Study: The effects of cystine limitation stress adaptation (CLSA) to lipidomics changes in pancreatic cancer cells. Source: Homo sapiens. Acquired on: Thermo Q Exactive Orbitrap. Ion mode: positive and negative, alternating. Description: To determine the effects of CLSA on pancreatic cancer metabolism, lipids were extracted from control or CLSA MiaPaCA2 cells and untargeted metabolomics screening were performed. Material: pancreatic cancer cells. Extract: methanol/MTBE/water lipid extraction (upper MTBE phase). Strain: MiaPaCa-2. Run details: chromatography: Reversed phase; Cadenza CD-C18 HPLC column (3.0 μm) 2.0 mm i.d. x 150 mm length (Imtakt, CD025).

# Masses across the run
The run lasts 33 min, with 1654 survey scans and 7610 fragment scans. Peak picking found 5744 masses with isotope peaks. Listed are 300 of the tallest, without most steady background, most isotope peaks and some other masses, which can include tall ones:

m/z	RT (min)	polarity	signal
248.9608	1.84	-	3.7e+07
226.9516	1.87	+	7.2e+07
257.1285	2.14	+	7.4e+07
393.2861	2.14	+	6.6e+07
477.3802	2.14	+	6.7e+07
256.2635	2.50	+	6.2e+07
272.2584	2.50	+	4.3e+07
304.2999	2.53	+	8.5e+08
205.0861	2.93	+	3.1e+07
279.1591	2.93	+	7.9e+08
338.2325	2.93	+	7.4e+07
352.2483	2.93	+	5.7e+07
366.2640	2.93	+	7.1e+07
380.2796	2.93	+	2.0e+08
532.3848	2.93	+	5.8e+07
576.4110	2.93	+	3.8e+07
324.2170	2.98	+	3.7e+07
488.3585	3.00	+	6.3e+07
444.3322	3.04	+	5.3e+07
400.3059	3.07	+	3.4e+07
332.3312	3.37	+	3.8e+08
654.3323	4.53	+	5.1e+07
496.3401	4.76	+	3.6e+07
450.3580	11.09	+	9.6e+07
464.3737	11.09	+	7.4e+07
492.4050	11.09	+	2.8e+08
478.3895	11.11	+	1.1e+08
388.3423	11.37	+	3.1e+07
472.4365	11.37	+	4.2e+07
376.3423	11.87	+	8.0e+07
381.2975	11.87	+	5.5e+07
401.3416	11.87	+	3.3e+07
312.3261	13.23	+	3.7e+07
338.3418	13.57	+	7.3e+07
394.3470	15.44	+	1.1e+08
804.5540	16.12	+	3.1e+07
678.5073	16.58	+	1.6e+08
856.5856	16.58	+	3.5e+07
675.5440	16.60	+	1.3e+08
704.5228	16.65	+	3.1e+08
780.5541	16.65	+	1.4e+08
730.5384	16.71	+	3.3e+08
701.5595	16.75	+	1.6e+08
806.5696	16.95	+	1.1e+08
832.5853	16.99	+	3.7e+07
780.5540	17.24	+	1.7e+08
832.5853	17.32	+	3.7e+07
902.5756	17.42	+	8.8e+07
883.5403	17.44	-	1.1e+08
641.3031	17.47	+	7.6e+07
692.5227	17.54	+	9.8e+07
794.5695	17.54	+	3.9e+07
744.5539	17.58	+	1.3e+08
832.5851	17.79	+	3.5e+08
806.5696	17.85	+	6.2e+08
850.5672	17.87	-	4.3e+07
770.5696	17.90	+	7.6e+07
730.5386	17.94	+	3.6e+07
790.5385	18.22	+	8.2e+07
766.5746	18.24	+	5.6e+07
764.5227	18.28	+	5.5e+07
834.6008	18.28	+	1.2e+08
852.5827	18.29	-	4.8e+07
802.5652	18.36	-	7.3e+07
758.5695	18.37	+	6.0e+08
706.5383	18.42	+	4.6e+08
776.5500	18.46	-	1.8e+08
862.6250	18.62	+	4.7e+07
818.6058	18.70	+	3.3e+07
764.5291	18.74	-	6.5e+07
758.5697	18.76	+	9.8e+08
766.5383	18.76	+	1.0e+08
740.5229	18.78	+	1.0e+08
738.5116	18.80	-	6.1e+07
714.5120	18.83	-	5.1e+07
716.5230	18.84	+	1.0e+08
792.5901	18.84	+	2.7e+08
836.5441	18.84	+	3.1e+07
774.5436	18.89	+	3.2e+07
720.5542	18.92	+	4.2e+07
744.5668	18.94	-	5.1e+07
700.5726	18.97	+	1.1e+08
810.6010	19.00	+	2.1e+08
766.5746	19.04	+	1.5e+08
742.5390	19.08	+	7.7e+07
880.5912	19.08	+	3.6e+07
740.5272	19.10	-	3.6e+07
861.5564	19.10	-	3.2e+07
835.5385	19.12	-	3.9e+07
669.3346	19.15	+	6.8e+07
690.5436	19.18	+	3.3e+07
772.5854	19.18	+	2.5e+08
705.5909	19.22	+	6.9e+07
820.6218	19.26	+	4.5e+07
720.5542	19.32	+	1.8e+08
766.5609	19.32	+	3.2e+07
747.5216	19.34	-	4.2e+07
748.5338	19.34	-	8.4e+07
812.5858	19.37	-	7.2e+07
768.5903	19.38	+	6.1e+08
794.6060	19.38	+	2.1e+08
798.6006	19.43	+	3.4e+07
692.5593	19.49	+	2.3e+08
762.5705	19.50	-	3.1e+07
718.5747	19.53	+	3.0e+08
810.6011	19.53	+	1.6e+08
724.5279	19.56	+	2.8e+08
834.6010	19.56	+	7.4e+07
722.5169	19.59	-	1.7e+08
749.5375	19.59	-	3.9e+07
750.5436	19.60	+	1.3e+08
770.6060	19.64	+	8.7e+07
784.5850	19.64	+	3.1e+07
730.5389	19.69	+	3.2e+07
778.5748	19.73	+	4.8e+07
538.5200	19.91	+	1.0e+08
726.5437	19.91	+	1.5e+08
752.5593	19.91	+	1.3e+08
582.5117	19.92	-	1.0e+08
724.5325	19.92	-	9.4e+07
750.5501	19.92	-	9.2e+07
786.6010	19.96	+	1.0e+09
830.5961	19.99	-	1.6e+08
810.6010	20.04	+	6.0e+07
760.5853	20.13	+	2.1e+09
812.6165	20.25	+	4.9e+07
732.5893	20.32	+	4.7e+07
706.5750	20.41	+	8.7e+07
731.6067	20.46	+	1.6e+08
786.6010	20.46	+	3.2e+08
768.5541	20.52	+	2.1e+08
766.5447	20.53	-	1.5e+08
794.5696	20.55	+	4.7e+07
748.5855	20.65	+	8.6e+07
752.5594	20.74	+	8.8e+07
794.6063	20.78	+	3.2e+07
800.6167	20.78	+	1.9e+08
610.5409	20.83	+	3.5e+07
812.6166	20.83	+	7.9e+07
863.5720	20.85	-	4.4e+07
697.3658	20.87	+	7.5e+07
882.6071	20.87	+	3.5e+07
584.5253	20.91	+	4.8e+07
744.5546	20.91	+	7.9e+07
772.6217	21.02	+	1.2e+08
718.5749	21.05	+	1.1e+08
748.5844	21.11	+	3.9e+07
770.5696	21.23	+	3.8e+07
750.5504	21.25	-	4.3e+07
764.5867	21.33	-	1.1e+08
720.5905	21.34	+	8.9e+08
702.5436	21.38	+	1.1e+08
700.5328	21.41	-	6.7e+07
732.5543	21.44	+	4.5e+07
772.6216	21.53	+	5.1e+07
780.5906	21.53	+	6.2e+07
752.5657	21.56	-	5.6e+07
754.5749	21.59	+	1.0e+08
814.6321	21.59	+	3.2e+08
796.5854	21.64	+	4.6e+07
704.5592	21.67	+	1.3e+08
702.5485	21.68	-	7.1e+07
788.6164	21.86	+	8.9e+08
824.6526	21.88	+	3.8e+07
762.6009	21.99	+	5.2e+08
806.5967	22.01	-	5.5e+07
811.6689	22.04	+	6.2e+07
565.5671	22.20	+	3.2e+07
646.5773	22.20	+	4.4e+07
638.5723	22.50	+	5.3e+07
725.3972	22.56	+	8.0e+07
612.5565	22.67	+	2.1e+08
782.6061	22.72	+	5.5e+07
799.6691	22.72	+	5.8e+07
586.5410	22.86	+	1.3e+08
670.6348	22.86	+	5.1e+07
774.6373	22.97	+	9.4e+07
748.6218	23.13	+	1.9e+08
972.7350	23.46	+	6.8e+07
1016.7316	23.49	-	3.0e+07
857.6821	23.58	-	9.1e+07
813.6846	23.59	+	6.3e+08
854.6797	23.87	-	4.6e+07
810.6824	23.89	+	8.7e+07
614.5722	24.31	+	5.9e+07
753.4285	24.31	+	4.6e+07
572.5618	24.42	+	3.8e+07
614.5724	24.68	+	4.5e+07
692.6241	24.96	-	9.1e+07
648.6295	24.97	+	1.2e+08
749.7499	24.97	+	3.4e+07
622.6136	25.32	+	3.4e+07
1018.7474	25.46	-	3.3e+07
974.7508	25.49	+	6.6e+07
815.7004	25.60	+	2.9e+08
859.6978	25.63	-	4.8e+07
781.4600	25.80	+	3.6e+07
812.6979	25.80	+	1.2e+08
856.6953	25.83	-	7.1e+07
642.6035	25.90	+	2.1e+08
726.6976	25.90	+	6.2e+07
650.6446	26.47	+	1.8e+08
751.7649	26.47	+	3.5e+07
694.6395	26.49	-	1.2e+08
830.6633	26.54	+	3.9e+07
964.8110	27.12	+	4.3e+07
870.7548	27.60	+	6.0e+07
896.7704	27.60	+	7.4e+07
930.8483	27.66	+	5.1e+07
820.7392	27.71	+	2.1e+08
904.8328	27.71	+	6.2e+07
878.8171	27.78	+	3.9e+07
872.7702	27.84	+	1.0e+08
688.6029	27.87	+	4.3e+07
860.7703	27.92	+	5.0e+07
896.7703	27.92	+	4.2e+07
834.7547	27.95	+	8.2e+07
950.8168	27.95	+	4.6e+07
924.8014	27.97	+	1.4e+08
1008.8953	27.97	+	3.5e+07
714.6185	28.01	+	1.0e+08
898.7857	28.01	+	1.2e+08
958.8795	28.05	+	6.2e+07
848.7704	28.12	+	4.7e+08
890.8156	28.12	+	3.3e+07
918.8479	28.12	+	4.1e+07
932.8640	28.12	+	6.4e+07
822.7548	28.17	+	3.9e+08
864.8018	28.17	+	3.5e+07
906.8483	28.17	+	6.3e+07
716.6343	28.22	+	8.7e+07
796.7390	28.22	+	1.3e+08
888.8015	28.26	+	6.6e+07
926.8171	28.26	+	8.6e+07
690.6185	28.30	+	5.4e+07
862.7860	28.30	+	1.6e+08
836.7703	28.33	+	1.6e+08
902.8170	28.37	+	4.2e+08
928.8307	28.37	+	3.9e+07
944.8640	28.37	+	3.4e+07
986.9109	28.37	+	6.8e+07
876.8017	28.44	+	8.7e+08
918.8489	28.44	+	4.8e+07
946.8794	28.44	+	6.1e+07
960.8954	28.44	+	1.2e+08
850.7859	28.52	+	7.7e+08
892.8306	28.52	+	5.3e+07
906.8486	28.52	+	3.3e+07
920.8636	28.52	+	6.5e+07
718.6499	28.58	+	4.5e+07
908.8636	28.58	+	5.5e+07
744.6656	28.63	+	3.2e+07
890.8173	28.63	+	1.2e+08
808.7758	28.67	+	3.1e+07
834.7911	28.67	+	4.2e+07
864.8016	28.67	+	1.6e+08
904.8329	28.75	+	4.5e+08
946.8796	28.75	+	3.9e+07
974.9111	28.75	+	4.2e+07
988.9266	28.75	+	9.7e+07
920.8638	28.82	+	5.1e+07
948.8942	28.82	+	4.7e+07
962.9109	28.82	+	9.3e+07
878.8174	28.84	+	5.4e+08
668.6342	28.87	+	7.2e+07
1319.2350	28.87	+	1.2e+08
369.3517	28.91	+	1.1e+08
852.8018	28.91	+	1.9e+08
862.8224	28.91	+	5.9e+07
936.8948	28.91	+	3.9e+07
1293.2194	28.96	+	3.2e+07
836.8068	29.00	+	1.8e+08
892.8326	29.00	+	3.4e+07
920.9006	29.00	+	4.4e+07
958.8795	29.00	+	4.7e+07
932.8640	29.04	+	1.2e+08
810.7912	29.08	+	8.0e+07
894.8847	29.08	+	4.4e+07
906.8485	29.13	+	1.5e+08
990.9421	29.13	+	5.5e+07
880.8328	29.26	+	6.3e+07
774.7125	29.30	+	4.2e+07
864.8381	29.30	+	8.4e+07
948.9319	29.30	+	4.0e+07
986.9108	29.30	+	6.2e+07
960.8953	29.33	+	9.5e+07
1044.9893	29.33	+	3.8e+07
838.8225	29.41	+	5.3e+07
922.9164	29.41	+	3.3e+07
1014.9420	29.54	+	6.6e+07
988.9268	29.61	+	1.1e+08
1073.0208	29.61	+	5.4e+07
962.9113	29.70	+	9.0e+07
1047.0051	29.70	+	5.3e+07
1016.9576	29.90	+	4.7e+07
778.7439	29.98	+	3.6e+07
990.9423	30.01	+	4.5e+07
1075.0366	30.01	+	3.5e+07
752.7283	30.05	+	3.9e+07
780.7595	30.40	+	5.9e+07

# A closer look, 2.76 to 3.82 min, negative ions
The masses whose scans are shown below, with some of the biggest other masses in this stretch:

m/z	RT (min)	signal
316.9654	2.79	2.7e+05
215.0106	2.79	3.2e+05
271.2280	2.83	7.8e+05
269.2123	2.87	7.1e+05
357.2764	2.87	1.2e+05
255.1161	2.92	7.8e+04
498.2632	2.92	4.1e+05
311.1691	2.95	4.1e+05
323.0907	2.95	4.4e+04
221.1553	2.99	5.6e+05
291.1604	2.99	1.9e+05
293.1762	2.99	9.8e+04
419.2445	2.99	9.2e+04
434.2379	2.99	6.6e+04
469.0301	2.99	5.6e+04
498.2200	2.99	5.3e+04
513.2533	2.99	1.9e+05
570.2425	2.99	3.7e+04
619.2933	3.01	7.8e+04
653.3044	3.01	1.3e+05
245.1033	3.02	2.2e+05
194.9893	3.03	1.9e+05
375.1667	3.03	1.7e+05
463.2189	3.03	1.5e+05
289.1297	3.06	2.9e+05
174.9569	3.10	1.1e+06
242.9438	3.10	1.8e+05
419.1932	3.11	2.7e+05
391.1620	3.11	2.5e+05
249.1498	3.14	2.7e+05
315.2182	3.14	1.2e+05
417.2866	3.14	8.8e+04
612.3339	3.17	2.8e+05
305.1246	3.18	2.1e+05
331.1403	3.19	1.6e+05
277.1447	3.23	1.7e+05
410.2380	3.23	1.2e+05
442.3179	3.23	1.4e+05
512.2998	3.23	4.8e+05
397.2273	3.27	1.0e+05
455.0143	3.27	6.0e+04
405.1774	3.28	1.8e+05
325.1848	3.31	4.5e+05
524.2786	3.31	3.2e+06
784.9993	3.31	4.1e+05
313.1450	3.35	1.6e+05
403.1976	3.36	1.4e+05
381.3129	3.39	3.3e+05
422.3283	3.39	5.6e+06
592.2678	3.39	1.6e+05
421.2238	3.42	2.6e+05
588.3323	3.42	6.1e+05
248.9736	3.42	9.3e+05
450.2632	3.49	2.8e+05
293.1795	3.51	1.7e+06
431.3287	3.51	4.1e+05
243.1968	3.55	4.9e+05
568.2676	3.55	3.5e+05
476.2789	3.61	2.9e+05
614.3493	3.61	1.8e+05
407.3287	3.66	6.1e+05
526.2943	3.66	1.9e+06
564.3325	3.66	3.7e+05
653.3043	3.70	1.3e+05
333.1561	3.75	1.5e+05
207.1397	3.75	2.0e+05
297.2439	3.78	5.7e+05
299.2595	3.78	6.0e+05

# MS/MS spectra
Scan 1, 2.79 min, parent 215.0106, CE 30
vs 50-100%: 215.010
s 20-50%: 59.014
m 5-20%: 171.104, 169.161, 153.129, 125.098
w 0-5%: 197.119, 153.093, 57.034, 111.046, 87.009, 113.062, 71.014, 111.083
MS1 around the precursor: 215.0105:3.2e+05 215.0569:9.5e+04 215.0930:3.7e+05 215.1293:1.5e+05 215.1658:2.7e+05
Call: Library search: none. No confident formula. Fragments with one fitting formula: 87.009 C3H3O3-, 71.014 C3H3O2-, 59.014 C2H3O2-, 57.034 C3H5O-. The spectrum may be mixed.

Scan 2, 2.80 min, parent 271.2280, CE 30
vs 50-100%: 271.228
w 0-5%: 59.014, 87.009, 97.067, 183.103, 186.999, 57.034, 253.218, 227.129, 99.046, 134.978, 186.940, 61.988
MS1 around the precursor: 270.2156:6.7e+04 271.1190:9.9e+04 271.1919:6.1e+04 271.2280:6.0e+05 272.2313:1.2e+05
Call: The ion is C16H31O3-. This scan alone may not settle the call.
Peak formulas, by exact mass:
  57.034 C3H5O-
  59.014 C2H3O2-
  87.009 C3H3O3-
  97.067 C6H9O-
  99.046 C5H7O2-
  253.218 C16H29O2- (H2O lost)
  271.228 C16H31O3- (precursor)

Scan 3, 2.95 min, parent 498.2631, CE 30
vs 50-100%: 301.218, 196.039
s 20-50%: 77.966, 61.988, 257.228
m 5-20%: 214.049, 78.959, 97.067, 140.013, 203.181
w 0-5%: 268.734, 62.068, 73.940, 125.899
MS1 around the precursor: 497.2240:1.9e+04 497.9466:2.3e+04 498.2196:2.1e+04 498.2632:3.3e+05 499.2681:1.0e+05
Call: lysophosphatidylethanolamine; LPE 20:5; C25H42NO7P; [M-H]-.
Peak formulas, by exact mass:
  78.959 O3P-
  140.013 C2H7NO4P-
  196.039 C5H11NO5P-
  203.181 C15H23-
  214.049 C5H13NO6P-
  257.228 C19H29-
  301.218 C20H29O2-

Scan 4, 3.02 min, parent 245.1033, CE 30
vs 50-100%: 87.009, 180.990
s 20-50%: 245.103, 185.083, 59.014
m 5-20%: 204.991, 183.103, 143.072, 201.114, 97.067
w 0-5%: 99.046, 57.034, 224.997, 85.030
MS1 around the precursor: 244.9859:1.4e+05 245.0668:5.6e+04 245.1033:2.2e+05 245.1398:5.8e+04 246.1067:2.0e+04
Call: The ion is C11H17O6-.
Peak formulas, by exact mass:
  57.034 C3H5O-
  59.014 C2H3O2-
  85.030 C4H5O2-
  87.009 C3H3O3-
  97.067 C6H9O-
  143.072 C7H11O3-
  183.103 C10H15O3- (CH2O3 lost)
  185.083 C9H13O4- (C2H4O2 lost)
  201.114 C10H17O4- (CO2 lost)
  245.103 C11H17O6- (precursor)

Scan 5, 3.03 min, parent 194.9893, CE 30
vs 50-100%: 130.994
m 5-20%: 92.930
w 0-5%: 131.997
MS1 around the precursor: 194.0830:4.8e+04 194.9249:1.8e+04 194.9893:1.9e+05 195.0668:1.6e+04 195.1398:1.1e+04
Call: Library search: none. Candidate ion formulas, none certain: C5H8O4PS-, score 0.20.

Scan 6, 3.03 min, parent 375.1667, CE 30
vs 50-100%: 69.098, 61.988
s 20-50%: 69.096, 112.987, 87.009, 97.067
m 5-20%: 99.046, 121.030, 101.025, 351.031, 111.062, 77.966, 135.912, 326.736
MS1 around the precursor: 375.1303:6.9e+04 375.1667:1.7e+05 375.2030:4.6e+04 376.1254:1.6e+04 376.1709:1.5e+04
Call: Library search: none. No confident formula. Fragments with one fitting formula: 101.025 C4H5O3-, 87.009 C3H3O3-.

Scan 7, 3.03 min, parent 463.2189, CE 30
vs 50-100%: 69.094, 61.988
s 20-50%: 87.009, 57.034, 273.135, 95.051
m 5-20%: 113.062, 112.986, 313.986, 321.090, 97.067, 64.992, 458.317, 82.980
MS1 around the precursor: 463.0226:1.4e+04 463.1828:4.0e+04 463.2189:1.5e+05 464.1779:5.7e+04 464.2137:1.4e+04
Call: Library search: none. No confident formula. Fragments with one fitting formula: 87.009 C3H3O3-, 57.034 C3H5O-.

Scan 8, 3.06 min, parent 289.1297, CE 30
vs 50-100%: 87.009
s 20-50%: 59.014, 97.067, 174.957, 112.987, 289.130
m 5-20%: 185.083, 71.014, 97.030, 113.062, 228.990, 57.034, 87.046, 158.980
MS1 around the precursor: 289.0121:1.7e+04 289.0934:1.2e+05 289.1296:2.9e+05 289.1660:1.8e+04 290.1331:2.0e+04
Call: Ion formula probably C13H21O7-.
Peak formulas, by exact mass:
  57.034 C3H5O-
  59.014 C2H3O2-
  71.014 C3H3O2-
  87.009 C3H3O3-
  87.046 C4H7O2-
  97.030 C5H5O2-
  97.067 C6H9O-
  185.083 C9H13O4-
  289.130 C13H21O7- (precursor)

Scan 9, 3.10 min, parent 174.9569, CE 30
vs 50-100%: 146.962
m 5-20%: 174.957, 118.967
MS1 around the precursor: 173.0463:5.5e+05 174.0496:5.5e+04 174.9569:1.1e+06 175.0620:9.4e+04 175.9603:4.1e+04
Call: Reads as inorganic or metal-containing ion.

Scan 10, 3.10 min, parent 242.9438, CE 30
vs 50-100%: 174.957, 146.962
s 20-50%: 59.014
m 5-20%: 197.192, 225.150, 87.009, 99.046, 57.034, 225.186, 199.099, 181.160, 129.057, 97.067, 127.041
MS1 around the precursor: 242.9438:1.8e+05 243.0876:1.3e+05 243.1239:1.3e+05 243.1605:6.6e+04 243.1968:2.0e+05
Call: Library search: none. No confident formula. Fragments with one fitting formula: 59.014 C2H3O2-. The spectrum may be mixed.

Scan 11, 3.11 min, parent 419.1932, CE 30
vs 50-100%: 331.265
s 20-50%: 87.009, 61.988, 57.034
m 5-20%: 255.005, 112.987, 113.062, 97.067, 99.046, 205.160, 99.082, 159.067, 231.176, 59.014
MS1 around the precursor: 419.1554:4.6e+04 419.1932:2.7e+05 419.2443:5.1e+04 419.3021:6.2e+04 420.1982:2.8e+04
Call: Ion formula probably C19H31O10-. This spectrum alone may not be enough to confirm it.

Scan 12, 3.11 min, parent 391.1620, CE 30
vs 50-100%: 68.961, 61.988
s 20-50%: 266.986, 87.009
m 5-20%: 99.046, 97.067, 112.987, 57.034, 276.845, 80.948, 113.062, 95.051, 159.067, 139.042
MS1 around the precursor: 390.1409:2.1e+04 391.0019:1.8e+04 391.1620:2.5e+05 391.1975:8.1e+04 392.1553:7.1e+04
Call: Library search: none. No confident formula. Fragments with one fitting formula: 95.051 C6H7O-, 87.009 C3H3O3-, 57.034 C3H5O-.

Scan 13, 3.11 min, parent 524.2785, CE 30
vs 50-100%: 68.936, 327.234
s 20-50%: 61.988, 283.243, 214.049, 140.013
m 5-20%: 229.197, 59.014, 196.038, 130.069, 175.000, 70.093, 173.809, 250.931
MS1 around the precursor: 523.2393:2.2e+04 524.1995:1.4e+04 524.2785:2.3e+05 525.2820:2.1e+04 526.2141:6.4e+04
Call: LPE 22:6, C27H44NO7P, [M-H]-; lysophosphatidylethanolamine by its class-specific fragments.
Peak formulas, by exact mass:
  59.014 C2H3O2-
  140.013 C2H7NO4P-
  196.038 C5H11NO5P-
  214.049 C5H13NO6P-
  229.197 C17H25-
  283.243 C21H31-
  327.234 C22H31O2-

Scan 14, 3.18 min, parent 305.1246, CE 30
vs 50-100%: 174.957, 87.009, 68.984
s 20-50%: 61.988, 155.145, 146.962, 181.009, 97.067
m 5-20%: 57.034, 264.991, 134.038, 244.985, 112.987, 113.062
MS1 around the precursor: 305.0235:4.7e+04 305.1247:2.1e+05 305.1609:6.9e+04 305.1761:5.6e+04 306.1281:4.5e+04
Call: Ion formula probably C13H21O8-. This ion alone may not settle the call. Some main peaks are unassigned, so the spectrum may be mixed.

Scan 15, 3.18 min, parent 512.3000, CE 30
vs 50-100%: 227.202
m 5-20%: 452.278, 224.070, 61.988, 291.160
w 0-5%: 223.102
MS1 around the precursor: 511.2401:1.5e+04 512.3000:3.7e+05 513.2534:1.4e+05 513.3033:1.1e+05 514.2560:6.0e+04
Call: lysophosphatidylcholine; LPC 14:0; C22H46NO7P; [M+HCOO]-.
Peak formulas, by exact mass:
  224.070 C7H15NO5P-
  227.202 C14H27O2-
  452.278 C21H43NO7P- (C2H4O2 lost)

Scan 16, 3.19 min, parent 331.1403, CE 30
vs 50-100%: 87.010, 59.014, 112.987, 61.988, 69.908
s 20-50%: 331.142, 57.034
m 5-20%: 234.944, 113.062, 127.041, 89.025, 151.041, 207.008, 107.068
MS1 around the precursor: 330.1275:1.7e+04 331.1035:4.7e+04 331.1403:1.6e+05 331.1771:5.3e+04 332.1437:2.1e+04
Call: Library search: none. No confident formula. Fragments with one fitting formula: 89.025 C3H5O3-, 87.010 C3H3O3-, 59.014 C2H3O2-, 57.034 C3H5O-.

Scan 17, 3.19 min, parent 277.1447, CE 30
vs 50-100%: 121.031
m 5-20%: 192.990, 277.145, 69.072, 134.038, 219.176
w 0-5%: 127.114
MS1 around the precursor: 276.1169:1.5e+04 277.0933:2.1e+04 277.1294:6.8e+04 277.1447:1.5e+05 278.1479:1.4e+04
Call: C16H21O4-; most likely C16H22O4 as [M-H]-. No structure assigned. This scan alone may not settle the call.
Peak formulas, by exact mass:
  69.072 C5H9-
  121.031 C7H5O2-
  127.114 C8H15O-
  277.145 C16H21O4- (precursor)
Candidates for C16H22O4 [M-H]-, with the chance of each:
  Mono(2-ethylhexyl) terephthalate, CCCCC(CC)COC(=O)c1ccc(C(=O)O)cc1: 21%
  3-(2-ethylhexoxycarbonyl)benzoic acid, CCCCC(CC)COC(=O)c1cccc(C(=O)O)c1: 11%
  4-(6-methylheptoxycarbonyl)benzoic acid, CC(C)CCCCCOC(=O)c1ccc(C(=O)O)cc1: 3%
  other: 65%

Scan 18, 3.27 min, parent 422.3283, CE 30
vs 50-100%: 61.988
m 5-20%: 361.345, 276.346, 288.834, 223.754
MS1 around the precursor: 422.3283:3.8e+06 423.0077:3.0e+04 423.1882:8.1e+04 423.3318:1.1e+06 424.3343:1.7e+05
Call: Ion formula probably C25H44NO4-.

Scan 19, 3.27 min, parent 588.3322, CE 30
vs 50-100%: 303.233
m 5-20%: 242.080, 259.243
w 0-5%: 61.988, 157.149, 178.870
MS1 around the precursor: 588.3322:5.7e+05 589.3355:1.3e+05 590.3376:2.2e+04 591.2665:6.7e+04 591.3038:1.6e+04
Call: C29H51NO9P-; most likely C28H50NO7P as [M+HCOO]-. No structure assigned.
Peak formulas, by exact mass:
  242.080 C7H17NO6P-
  259.243 C19H31-
  303.233 C20H31O2-

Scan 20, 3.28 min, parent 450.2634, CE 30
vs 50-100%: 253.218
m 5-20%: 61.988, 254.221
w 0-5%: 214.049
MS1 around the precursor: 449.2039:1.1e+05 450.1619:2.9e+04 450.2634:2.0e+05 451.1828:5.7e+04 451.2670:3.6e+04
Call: [M-H]- of LPE 16:1, C21H42NO7P (rule-based lipid annotation).
Peak formulas, by exact mass:
  253.218 C16H29O2-

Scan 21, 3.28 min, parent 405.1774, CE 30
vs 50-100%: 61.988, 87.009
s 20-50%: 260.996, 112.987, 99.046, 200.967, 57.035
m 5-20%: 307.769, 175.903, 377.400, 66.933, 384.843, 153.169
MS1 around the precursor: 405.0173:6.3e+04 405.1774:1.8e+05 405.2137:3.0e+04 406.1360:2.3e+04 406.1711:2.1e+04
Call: Ion formula probably C18H29O10-. This spectrum alone may not be enough to confirm it.

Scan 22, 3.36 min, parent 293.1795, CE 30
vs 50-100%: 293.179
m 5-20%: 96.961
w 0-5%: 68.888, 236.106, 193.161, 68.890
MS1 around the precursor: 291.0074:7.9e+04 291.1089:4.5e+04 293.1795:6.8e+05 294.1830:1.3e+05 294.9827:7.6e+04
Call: Ion formula probably C14H29O4S-. Class: Organic sulfuric acids and derivatives.
Peak formulas, by exact mass:
  96.961 HO4S-
  193.161 C13H21O-
  293.179 C14H29O4S- (precursor)
Candidates for C14H30O4S [M-H]-, with the chance of each:
  sodium-tetradecyl-sulfate, CCCCC(CC)CCC(CC(C)C)OS(=O)(=O)O: 37%
  Myristyl sulfate, CCCCCCCCCCCCCCOS(=O)(=O)O: 4%
  other: 59%

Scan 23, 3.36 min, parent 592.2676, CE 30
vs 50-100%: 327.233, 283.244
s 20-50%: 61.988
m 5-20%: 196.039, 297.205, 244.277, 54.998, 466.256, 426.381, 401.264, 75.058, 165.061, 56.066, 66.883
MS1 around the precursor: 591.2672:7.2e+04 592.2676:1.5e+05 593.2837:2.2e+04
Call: This mass peaks at the same time as that of scan 13, and together they fit one molecule, C27H44NO7P, as [M-H]- there and [M-H+HCOONa]- here. The ion is then C28H44NNaO9P-.
Peak formulas, by exact mass:
  283.244 C21H31-
  297.205 C15H30NaO4-
  327.233 C22H31O2-

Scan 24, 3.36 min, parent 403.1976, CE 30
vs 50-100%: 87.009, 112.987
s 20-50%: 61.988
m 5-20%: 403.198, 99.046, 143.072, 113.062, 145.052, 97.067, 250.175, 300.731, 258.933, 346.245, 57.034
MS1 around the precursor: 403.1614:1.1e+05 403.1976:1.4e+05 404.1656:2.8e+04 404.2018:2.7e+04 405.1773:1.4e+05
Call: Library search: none. No confident formula. Fragments with one fitting formula: 143.072 C7H11O3-, 97.067 C6H9O-, 87.009 C3H3O3-, 57.034 C3H5O-.

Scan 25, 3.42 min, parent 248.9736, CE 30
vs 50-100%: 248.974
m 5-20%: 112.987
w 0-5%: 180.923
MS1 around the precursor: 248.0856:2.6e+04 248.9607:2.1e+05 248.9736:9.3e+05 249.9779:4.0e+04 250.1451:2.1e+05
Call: Reads as inorganic or metal-containing ion.

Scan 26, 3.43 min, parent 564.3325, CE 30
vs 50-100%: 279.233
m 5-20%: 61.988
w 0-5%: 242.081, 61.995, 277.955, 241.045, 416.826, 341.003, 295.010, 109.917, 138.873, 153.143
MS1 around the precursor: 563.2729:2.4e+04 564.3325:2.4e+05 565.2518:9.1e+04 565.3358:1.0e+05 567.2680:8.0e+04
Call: The ion is C27H51NO9P-. Class: Glycerophospholipids.
Peak formulas, by exact mass:
  279.233 C18H31O2-

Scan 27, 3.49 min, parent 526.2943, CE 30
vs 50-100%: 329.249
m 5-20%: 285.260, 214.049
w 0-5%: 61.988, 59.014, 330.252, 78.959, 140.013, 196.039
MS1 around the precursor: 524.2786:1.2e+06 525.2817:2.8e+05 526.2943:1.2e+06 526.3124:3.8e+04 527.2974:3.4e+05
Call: [M-H]- of LPE 22:5, C27H46NO7P (rule-based lipid annotation).
Peak formulas, by exact mass:
  214.049 C5H13NO6P-
  285.260 C21H33-
  329.249 C22H33O2-

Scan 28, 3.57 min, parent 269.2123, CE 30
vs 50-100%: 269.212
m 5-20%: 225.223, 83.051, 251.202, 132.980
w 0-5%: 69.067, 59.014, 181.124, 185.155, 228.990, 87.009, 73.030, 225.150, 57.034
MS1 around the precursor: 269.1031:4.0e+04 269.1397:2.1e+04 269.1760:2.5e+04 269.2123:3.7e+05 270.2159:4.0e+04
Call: C16H29O3-; most likely C16H30O3 as [M-H]-. No structure assigned. Class: Fatty Acyls.
Peak formulas, by exact mass:
  57.034 C3H5O-
  59.014 C2H3O2-
  73.030 C3H5O2-
  83.051 C5H7O-
  87.009 C3H3O3-
  181.124 C11H17O2- (C5H12O lost)
  185.155 C11H21O2- (C5H8O lost)
  225.150 C13H21O3- (C3H8 lost)
  225.223 C15H29O- (CO2 lost)
  251.202 C16H27O2- (H2O lost)
  269.212 C16H29O3- (precursor)
Candidates for C16H30O3 [M-H]-, with the chance of each:
  6-oxohexadecanoic acid, CCCCCCCCCCC(=O)CCCCC(=O)O (in silico): 8%
  other: 92%

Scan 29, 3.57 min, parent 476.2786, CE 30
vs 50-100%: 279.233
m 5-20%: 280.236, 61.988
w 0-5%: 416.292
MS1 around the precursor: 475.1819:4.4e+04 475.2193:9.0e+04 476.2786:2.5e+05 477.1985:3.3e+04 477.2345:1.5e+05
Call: Lipid: LPE 18:2 (C23H44NO7P, [M-H]-).
Peak formulas, by exact mass:
  279.233 C18H31O2-

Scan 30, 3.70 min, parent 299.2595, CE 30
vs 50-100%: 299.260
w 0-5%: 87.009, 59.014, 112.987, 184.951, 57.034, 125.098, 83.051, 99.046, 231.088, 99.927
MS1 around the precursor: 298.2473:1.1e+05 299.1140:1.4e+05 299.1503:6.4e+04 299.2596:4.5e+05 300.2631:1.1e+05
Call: The ion is C18H35O3-.
Peak formulas, by exact mass:
  57.034 C3H5O-
  59.014 C2H3O2-
  83.051 C5H7O-
  87.009 C3H3O3-
  125.098 C8H13O-
  299.260 C18H35O3- (precursor)

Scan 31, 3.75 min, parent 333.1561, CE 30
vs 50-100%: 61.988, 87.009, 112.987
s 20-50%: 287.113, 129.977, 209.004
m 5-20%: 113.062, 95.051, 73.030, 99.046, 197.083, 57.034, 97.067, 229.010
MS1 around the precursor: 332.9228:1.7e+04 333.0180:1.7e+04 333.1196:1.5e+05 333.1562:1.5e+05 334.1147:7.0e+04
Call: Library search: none. No confident formula. Neutral losses: C2H6O to 287.113. Fragments with one fitting formula: 87.009 C3H3O3-, 73.030 C3H5O2-, 57.034 C3H5O-. The spectrum may be mixed.

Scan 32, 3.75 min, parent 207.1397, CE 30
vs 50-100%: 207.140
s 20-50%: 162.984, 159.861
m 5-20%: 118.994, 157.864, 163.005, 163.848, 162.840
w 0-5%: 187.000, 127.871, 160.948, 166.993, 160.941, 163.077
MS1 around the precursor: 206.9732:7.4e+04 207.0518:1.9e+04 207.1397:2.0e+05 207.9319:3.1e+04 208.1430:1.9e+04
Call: Ion formula probably C13H19O2-. This spectrum alone may not be enough to confirm it.

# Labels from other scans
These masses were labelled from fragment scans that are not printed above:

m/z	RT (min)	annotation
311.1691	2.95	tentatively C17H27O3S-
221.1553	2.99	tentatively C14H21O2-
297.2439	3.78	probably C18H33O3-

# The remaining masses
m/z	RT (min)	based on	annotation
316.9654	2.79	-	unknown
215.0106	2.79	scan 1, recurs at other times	unknown (perhaps background, or a peak's tail)
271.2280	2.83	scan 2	probably C16H31O3-
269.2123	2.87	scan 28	probably C16H30O3 [M-H]-
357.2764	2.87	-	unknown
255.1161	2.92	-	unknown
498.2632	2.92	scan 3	LPE 20:5, C25H42NO7P [M-H]-
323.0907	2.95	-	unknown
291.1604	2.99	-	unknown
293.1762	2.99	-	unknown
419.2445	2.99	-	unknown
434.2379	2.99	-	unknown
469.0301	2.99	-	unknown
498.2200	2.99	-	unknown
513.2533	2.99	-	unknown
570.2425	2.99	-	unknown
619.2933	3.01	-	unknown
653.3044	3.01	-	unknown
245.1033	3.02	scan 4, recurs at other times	C11H17O6- (perhaps background, or a peak's tail)
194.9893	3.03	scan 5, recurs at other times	unknown (perhaps background, or a peak's tail)
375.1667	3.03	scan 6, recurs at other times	unknown (perhaps background, or a peak's tail)
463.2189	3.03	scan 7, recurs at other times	unknown (perhaps background, or a peak's tail)
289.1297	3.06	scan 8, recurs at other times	tentatively C13H21O7- (perhaps background, or a peak's tail)
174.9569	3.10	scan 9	probably an inorganic or metal-containing ion
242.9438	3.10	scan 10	unknown
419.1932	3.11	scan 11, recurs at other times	tentatively C19H31O10- (perhaps background, or a peak's tail)
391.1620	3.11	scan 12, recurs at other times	unknown (perhaps background, or a peak's tail)
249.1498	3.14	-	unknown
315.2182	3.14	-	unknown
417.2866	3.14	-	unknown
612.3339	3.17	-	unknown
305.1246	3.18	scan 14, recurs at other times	tentatively C13H21O8- (the spectrum may be mixed) (perhaps background, or a peak's tail)
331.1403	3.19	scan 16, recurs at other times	unknown (perhaps background, or a peak's tail)
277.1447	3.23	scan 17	probably C16H22O4 [M-H]-
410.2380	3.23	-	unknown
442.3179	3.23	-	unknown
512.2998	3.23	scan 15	LPC 14:0, C22H46NO7P [M+HCOO]-
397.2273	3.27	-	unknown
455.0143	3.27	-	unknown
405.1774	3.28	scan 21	tentatively C18H29O10-
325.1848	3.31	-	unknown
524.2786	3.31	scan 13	LPE 22:6, C27H44NO7P [M-H]-
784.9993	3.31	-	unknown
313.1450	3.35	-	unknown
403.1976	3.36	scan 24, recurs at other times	unknown (perhaps background, or a peak's tail)
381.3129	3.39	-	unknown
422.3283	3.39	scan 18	tentatively C25H44NO4-
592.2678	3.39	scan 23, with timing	probably [M-H+HCOONa]- of the molecule that gives 524.2786 (LPE 22:6)
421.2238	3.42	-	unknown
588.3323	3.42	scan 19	probably C28H50NO7P [M+HCOO]-
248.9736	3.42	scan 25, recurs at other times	probably an inorganic or metal-containing ion (perhaps background, or a peak's tail)
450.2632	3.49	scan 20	LPE 16:1, C21H42NO7P [M-H]-
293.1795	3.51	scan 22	tentatively C14H29O4S-
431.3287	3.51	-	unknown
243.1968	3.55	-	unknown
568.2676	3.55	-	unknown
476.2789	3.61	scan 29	LPE 18:2, C23H44NO7P [M-H]-
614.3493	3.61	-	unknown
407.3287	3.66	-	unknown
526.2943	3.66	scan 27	LPE 22:5, C27H46NO7P [M-H]-
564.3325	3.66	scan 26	C27H51NO9P-
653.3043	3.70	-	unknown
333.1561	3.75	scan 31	unknown
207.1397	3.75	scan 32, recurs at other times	tentatively C13H19O2- (perhaps background, or a peak's tail)
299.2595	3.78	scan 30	C18H35O3-

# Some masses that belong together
- At 3.31 min, 2 masses probably come from one molecule, LPE 22:6 (C27H44NO7P): 524.2786 [M-H]- and 592.2678 [M-H+HCOONa]-.